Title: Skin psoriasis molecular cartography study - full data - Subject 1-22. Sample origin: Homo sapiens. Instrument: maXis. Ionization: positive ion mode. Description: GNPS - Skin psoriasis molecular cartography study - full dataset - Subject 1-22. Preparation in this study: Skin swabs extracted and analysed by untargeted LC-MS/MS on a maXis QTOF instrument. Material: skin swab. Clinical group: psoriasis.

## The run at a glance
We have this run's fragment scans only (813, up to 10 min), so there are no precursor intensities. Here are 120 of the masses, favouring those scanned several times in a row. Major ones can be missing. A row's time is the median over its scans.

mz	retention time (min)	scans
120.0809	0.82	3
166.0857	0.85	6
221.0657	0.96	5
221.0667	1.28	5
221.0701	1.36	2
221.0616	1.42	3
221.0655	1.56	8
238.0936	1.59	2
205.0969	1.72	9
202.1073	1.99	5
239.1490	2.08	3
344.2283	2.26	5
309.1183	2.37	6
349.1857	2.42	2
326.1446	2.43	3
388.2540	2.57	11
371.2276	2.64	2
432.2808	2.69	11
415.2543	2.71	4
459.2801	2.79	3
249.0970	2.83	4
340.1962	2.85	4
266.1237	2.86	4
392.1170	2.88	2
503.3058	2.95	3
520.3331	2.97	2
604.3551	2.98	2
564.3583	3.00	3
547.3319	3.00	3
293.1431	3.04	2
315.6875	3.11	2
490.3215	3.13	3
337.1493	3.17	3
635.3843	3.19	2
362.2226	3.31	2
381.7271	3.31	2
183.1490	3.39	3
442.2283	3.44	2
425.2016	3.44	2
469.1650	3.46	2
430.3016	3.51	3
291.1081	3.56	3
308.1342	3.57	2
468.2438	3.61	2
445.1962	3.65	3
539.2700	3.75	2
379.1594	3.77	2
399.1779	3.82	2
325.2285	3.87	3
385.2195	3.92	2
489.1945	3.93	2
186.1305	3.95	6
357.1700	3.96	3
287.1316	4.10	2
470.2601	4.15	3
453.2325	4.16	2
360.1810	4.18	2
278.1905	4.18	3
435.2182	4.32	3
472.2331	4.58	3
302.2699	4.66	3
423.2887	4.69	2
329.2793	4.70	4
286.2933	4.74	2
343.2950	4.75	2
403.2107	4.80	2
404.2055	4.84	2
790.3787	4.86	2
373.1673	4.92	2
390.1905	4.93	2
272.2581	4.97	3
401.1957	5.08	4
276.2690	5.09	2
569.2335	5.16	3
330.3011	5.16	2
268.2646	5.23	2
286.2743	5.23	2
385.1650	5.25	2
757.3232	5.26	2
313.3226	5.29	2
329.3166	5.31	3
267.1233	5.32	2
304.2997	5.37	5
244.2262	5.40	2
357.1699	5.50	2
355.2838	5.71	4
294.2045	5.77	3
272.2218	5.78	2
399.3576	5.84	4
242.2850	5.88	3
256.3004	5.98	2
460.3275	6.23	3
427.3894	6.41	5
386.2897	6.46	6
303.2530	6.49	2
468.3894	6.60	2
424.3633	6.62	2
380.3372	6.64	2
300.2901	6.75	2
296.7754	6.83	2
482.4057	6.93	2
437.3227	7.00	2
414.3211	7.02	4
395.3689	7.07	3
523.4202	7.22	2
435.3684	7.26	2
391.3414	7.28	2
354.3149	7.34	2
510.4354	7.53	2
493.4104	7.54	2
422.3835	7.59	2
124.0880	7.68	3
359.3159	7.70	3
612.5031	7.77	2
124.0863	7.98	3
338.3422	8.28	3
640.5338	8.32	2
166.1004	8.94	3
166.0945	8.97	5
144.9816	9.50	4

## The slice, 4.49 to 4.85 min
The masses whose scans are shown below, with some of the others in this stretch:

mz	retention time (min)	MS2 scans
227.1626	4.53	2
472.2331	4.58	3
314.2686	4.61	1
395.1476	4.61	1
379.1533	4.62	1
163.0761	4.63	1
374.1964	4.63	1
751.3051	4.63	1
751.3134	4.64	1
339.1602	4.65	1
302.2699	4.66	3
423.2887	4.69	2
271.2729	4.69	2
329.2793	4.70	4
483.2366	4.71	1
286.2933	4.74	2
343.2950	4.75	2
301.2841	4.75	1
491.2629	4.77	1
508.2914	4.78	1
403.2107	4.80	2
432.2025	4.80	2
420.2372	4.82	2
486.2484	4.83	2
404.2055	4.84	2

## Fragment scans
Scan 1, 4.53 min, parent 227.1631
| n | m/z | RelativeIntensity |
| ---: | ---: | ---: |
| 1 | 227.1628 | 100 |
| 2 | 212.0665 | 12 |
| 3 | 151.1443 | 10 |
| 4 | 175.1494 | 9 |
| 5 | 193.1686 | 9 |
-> Ion formula probably C13H23O3+. This scan alone may not settle the call.

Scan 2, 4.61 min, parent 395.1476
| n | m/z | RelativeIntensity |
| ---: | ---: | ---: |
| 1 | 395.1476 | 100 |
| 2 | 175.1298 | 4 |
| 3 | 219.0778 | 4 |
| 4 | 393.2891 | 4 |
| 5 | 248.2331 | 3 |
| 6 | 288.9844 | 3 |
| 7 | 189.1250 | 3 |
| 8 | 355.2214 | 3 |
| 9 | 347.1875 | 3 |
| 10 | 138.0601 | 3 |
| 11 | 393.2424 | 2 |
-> Ion formula probably C21H24NaO6+. Another ion of the same compound would help confirm this.

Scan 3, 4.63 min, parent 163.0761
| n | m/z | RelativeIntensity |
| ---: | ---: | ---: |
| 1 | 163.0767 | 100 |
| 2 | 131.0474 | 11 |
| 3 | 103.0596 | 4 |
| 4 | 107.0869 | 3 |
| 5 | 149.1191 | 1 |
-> Ion formula probably C10H11O2+.

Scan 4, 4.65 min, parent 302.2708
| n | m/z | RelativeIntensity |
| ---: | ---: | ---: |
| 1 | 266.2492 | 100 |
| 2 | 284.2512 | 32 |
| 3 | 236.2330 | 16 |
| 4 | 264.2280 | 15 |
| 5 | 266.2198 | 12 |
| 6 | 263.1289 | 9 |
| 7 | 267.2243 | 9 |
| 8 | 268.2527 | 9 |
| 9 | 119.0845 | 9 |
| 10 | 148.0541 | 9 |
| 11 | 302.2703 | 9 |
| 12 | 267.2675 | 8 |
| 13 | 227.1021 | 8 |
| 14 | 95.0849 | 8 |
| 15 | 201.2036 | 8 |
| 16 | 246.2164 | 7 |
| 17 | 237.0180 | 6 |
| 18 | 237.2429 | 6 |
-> Ion C17H36NO3+, likely [M+H]+ of C17H35NO3; structure open. This scan alone may not settle the call. Confidence 0.74.
Peak formulas, by exact mass: 95.0849: C7H11+ | 119.0845: C9H11+ | 266.2492: C17H32NO+ (loss of 2 H2O) | 302.2703: precursor

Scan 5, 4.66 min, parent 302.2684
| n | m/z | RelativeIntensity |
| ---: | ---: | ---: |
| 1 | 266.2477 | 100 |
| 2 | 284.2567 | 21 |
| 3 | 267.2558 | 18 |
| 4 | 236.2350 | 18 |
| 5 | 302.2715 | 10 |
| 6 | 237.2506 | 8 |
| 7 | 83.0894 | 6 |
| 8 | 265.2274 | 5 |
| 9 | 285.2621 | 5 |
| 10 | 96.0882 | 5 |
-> Composition C17H36NO3+; not identified further. This scan alone may not settle the call. Confidence 0.90.
Candidates for C17H35NO3 [M+H]+, with the chance of each: 2-dodecyl-5-(hydroxymethyl)pyrrolidine-3,4-diol, CCCCCCCCCCCCC1NC(CO)C(O)C1O (12%) | 2-(hydroxymethyl)-6-undecylpiperidine-3,4-diol, CCCCCCCCCCCC1CC(O)C(O)C(CO)N1 (7%) | 2-(1-hydroxytridecyl)pyrrolidine-3,4-diol, CCCCCCCCCCCCC(O)C1NCC(O)C1O (6%) | not listed (75%)
Peak formulas, by exact mass: 266.2477: C17H32NO+ (loss of 2 H2O) | 284.2567: C17H34NO2+ (loss of H2O) | 302.2715: precursor

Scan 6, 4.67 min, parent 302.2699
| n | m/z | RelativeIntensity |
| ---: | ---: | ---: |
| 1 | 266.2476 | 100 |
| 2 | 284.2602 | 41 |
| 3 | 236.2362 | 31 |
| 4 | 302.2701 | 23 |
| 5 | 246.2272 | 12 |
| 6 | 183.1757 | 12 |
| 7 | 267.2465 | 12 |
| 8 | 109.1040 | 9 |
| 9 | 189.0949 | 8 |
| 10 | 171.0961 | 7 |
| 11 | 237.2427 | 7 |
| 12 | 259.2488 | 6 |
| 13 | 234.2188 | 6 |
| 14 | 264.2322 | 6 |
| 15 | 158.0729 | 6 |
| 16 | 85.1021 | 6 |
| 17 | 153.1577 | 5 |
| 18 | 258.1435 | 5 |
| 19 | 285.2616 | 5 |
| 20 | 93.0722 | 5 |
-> Ion formula probably C17H36NO3+. This scan alone may not settle the call. Confidence 0.90.
Candidates for C17H35NO3 [M+H]+, with the chance of each: 2-(1-hydroxytridecyl)pyrrolidine-3,4-diol, CCCCCCCCCCCCC(O)C1NCC(O)C1O (8%) | 2-dodecyl-5-(hydroxymethyl)pyrrolidine-3,4-diol, CCCCCCCCCCCCC1NC(CO)C(O)C1O (5%) | not listed (87%)
Peak formulas, by exact mass: 85.1021: C6H13+ | 183.1757: C12H23O+ (loss of C5H13NO2) | 236.2362: C16H30N+ | 266.2476: C17H32NO+ (loss of 2 H2O) | 284.2602: C17H34NO2+ (loss of H2O) | 302.2701: precursor

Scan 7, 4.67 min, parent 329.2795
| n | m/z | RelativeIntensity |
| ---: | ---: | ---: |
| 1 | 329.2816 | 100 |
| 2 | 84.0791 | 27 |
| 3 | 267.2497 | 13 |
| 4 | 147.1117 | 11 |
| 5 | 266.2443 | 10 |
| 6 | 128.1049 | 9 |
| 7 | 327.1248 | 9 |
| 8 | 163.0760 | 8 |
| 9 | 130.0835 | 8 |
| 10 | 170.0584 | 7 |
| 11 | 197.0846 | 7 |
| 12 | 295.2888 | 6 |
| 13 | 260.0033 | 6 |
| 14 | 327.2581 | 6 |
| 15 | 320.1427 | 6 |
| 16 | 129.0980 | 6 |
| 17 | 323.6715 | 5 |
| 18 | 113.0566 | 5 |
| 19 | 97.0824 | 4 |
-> Composition C18H37N2O3+; not identified further.

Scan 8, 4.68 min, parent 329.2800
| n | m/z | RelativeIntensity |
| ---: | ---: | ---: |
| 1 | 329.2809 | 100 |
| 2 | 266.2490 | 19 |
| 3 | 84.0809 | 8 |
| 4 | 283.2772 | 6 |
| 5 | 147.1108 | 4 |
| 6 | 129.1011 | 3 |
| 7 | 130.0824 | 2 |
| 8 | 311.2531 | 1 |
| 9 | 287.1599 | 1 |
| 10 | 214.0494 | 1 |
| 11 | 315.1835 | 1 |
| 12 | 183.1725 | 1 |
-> Composition C18H37N2O3+; not identified further. Confidence 0.96. Class: Carboxylic acids and derivatives. This scan alone may not settle the call.
Candidates for C18H36N2O3 [M+H]+, with the chance of each: Lauroyl Lysine, CCCCCCCCCCCC(=O)NCCCCC(N)C(=O)O (15%) | Lys-C12:0, CCCCCCCCCCCC(=O)NC(CCCCN)C(=O)O (9%) | not listed (76%)
Peak formulas, by exact mass: 84.0809: C5H10N+ | 266.2490: C17H32NO+ (loss of CH5NO2) | 329.2809: precursor

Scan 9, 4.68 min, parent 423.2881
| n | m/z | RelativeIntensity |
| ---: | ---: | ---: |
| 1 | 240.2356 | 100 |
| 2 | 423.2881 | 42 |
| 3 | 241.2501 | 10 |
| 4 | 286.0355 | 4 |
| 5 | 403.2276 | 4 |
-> Ion formula probably C20H43N2O5S+.

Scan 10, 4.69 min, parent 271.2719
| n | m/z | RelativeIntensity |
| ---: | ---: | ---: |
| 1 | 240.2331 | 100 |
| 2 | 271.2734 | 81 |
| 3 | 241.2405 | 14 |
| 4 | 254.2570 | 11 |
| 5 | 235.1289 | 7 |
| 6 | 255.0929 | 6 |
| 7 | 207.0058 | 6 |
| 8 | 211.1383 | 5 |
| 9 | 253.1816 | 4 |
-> [M+H]+ of C16H34N2O; a weak lead is putrescine-C12:0, CCCCCCCCCCCC(=O)NCCCCN or something close to it. This scan alone may not settle the call. Confidence 0.66.
Peak formulas, by exact mass: 240.2331: C15H30NO+ (loss of CH5N) | 271.2734: precursor

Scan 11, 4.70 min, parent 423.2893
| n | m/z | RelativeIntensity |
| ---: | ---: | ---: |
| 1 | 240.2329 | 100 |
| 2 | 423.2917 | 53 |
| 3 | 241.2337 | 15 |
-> [M+H]+ of C20H42N2O5S; a weak lead is CCCCCCCCCCCC(=O)NCCC[N+](C)(C)CC(O)CS(=O)(=O)[O-] or something close to it. Confidence 0.66.
Peak formulas, by exact mass: 240.2329: C15H30NO+ (loss of C5H13NO4S) | 423.2917: precursor

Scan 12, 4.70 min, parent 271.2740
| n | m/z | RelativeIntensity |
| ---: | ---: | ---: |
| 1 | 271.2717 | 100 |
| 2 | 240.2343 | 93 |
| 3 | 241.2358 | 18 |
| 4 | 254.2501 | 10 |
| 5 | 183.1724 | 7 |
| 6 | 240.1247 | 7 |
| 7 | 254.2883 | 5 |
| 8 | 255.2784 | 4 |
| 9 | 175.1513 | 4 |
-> Ranked ion formulas (unconfirmed): C16H35N2O+, score 0.70. Top candidate: [M+H]+ of C16H34N2O.

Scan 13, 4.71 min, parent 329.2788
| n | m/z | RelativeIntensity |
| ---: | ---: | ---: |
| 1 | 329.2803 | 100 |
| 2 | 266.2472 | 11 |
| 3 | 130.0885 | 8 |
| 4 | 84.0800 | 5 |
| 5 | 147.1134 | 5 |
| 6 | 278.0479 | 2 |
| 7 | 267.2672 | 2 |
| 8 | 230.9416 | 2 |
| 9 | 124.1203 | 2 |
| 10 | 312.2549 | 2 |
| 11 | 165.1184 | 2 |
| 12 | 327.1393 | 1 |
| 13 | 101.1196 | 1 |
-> [M+H]+ of C18H36N2O3; probably Lauroyl Lysine, CCCCCCCCCCCC(=O)NCCCCC(N)C(=O)O or a near isomer. Confidence 0.76. Class: Carboxylic acids and derivatives.
Peak formulas, by exact mass: 84.0800: C5H10N+ | 147.1134: C6H15N2O2+ (loss of C12H22O) | 266.2472: C17H32NO+ (loss of CH5NO2) | 312.2549: C18H34NO3+ (loss of NH3) | 329.2803: precursor

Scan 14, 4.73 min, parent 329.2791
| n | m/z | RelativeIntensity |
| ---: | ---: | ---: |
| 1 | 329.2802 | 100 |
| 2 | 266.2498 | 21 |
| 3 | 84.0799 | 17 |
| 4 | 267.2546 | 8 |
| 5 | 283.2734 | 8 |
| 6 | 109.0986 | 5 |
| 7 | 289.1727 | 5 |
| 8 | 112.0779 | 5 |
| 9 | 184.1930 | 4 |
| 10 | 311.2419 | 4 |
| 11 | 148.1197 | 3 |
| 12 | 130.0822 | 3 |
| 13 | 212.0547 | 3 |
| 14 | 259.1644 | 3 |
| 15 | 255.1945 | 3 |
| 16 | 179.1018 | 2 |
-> Composition C18H37N2O3+; not identified further. Confidence 0.97. Class: Carboxylic acids and derivatives.
Candidates for C18H36N2O3 [M+H]+, with the chance of each: Lauroyl Lysine, CCCCCCCCCCCC(=O)NCCCCC(N)C(=O)O (16%) | Lys-C12:0, CCCCCCCCCCCC(=O)NC(CCCCN)C(=O)O (10%) | not listed (74%)
Peak formulas, by exact mass: 84.0799: C5H10N+ | 255.1945: C15H27O3+ (loss of C3H10N2) | 266.2498: C17H32NO+ (loss of CH5NO2) | 283.2734: C17H35N2O+ (loss of CH2O2) | 329.2802: precursor

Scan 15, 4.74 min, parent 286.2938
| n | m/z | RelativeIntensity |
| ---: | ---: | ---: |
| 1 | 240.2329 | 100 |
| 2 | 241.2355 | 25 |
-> Ion C17H37N2O+, likely [M+H]+ of C17H36N2O; structure open. What was isolated is the M+1 isotope of that ion. Confidence 0.72.

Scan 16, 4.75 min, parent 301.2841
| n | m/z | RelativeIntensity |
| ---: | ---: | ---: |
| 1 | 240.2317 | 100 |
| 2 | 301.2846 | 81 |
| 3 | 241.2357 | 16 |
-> [M+H]+ of C17H36N2O2; probably lauramidopropyl dimethylamine oxide, CCCCCCCCCCCC(=O)NCCC[N+](C)(C)[O-] or a near isomer. Confidence 0.76. Class: Fatty Acyls.
Peak formulas, by exact mass: 240.2317: C15H30NO+ (loss of C2H7NO) | 301.2846: precursor

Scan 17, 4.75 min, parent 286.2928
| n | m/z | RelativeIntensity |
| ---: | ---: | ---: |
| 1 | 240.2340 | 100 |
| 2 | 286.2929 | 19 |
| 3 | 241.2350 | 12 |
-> Ion formula probably C17H37N2O+. What was isolated is the M+1 isotope of that ion. Confidence 0.73.

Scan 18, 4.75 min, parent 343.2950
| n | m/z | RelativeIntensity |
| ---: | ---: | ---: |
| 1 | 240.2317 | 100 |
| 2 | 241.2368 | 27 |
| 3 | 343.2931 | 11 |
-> Composition C19H39N2O3+; not identified further. Confidence 1.00. Class: Carboxylic acids and derivatives.
Peak formulas, by exact mass: 240.2317: C15H30NO+ (loss of C4H9NO2) | 343.2931: precursor

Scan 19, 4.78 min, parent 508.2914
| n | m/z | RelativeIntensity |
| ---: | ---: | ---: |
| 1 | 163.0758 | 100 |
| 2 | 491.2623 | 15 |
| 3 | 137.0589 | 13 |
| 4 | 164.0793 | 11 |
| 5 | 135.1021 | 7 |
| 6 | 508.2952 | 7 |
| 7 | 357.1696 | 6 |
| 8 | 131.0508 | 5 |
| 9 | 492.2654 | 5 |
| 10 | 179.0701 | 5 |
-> Ranked ion formulas (unconfirmed): C24H44N3NaO5P+, score 0.81. Top candidate: [M+Na]+ of C24H44N3O5P. Under C24H44N3NaO5P+: assigned product ions: 491.2623 C24H41N2NaO5P+, 163.0758 C10H11O2+, 137.0589 C8H9O2+.

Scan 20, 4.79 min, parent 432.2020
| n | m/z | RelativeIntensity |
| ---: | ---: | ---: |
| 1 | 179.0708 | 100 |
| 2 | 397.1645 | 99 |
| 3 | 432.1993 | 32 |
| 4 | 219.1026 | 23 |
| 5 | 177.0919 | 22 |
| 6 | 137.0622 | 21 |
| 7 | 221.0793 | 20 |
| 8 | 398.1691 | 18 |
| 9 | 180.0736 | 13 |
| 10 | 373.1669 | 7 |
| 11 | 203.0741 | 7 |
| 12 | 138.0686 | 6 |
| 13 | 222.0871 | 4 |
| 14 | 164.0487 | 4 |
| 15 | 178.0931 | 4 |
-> Ion C23H30NO7+, likely [M+NH4]+ of C23H26O7; structure open. Confidence 0.95.
Peak formulas, by exact mass: 177.0919: C11H13O2+ | 179.0708: C10H11O3+ | 219.1026: C13H15O3+ | 373.1669: C21H25O6+ (loss of C2H5NO) | 397.1645: C23H25O6+ (loss of H2O + NH3) | 432.1993: precursor

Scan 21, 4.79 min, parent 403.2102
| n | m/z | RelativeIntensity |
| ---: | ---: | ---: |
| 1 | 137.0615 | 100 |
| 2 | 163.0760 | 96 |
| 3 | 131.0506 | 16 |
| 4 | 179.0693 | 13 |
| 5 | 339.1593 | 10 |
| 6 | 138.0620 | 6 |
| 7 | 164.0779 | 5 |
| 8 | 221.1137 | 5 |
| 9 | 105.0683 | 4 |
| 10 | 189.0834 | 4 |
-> Ion C23H31O6+, likely [M+H]+ of C23H30O6; structure open. This scan alone may not settle the call. Confidence 0.77.
Candidates for C23H30O6 [M+H]+, with the chance of each: CCOC(CCc1ccc(O)c(OC)c1)CC(=O)CCc1ccc(O)c(OC)c1 (in silico) (14%) | not listed (86%)
Peak formulas, by exact mass: 163.0760: C10H11O2+ | 179.0693: C10H11O3+ | 339.1593: C21H23O4+

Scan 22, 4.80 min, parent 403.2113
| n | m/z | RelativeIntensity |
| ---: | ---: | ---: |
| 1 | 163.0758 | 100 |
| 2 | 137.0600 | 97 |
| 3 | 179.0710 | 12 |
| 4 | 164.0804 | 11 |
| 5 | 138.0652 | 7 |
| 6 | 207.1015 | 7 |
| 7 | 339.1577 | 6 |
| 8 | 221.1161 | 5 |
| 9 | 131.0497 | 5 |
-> Ion C23H31O6+, likely [M+H]+ of C23H30O6; structure open. Confidence 0.81.
Candidates for C23H30O6 [M+H]+, with the chance of each: CCOC(CCc1ccc(O)c(OC)c1)CC(=O)CCc1ccc(O)c(OC)c1 (in silico) (19%) | not listed (81%)
Peak formulas, by exact mass: 131.0497: C9H7O+ | 137.0600: C8H9O2+ | 163.0758: C10H11O2+ | 179.0710: C10H11O3+ | 207.1015: C12H15O3+ (loss of C11H16O3) | 221.1161: C13H17O3+ (loss of C10H14O3) | 339.1577: C21H23O4+

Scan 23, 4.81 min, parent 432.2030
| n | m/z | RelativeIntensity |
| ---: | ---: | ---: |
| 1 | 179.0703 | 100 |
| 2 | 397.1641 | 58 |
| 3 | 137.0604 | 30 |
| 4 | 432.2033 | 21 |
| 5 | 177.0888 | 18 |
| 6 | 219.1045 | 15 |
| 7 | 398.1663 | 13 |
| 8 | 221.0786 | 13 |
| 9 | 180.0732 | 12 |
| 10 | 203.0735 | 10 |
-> Ion C23H30NO7+, likely [M+NH4]+ of C23H26O7; structure open. Confidence 0.95.
Peak formulas, by exact mass: 137.0604: C8H9O2+ | 179.0703: C10H11O3+ | 203.0735: C15H9N+• | 219.1045: C16H13N+• | 397.1641: C23H25O6+ (loss of H2O + NH3) | 432.2033: precursor

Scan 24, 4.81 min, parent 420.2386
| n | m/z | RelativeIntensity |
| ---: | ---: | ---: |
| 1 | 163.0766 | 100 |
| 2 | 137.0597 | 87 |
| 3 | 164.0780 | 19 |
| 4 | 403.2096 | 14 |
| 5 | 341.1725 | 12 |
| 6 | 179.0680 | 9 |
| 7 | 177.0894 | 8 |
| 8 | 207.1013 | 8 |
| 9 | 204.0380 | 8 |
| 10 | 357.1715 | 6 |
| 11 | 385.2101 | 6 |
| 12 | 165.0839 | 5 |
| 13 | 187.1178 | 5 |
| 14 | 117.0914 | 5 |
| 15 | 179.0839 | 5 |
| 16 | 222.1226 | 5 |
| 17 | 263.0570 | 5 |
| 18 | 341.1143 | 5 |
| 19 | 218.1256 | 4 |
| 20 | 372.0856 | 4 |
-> Appears at about the same time as scan 21, and together they fit one molecule, C23H30O6, as [M+H]+ there and [M+NH4]+ here. That would make the ion C23H34NO6+.
Peak formulas, by exact mass: 117.0914: C6H13O2+ | 137.0597: C8H9O2+ | 163.0766: C10H11O2+ | 207.1013: C12H15O3+ | 263.0570: C13H11O6+ (loss of C10H23N) | 341.1725: C21H25O4+ | 357.1715: C21H25O5+ | 403.2096: C23H31O6+ (loss of NH3)

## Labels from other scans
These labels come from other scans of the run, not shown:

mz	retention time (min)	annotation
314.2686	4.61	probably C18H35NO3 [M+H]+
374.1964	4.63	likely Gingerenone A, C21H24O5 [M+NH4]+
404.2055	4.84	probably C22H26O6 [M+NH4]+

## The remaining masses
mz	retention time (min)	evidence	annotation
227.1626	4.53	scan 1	tentatively C13H23O3+
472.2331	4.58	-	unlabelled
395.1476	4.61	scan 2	tentatively C21H24NaO6+
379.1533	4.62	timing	probably [M+Na]+ of the molecule that gives 374.1964 (likely Gingerenone A)
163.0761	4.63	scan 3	tentatively C10H11O2+
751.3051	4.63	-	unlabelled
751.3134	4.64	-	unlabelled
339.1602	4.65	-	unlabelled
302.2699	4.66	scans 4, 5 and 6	probably C17H35NO3 [M+H]+
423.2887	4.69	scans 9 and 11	tentatively CCCCCCCCCCCC(=O)NCCC[N+](C)(C)CC(O)CS(=O)(=O)[O-] or an isomer, C20H42N2O5S [M+H]+, usually a lab contaminant
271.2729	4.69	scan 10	tentatively putrescine-C12:0 or an isomer, C16H34N2O [M+H]+
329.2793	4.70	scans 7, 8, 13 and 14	likely Lauroyl Lysine or an isomer, C18H36N2O3 [M+H]+
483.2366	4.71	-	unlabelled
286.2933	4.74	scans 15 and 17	perhaps an isotope peak of C17H37N2O+
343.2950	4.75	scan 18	C19H39N2O3+
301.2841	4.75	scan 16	likely lauramidopropyl dimethylamine oxide or an isomer, C17H36N2O2 [M+H]+, usually a lab contaminant
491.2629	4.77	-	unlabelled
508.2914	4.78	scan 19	unlabelled
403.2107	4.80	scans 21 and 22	probably C23H30O6 [M+H]+
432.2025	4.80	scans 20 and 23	probably C23H26O7 [M+NH4]+
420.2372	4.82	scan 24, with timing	probably [M+NH4]+ of the molecule that gives 403.2107 (C23H30O6)
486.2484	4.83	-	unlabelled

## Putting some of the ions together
- At 4.63 min, 2 masses probably come from one molecule, likely Gingerenone A (C21H24O5): 374.1964 [M+NH4]+ and 379.1533 [M+Na]+.
- At 4.80 min, 2 masses probably come from one molecule, C23H30O6: 403.2107 [M+H]+ and 420.2372 [M+NH4]+.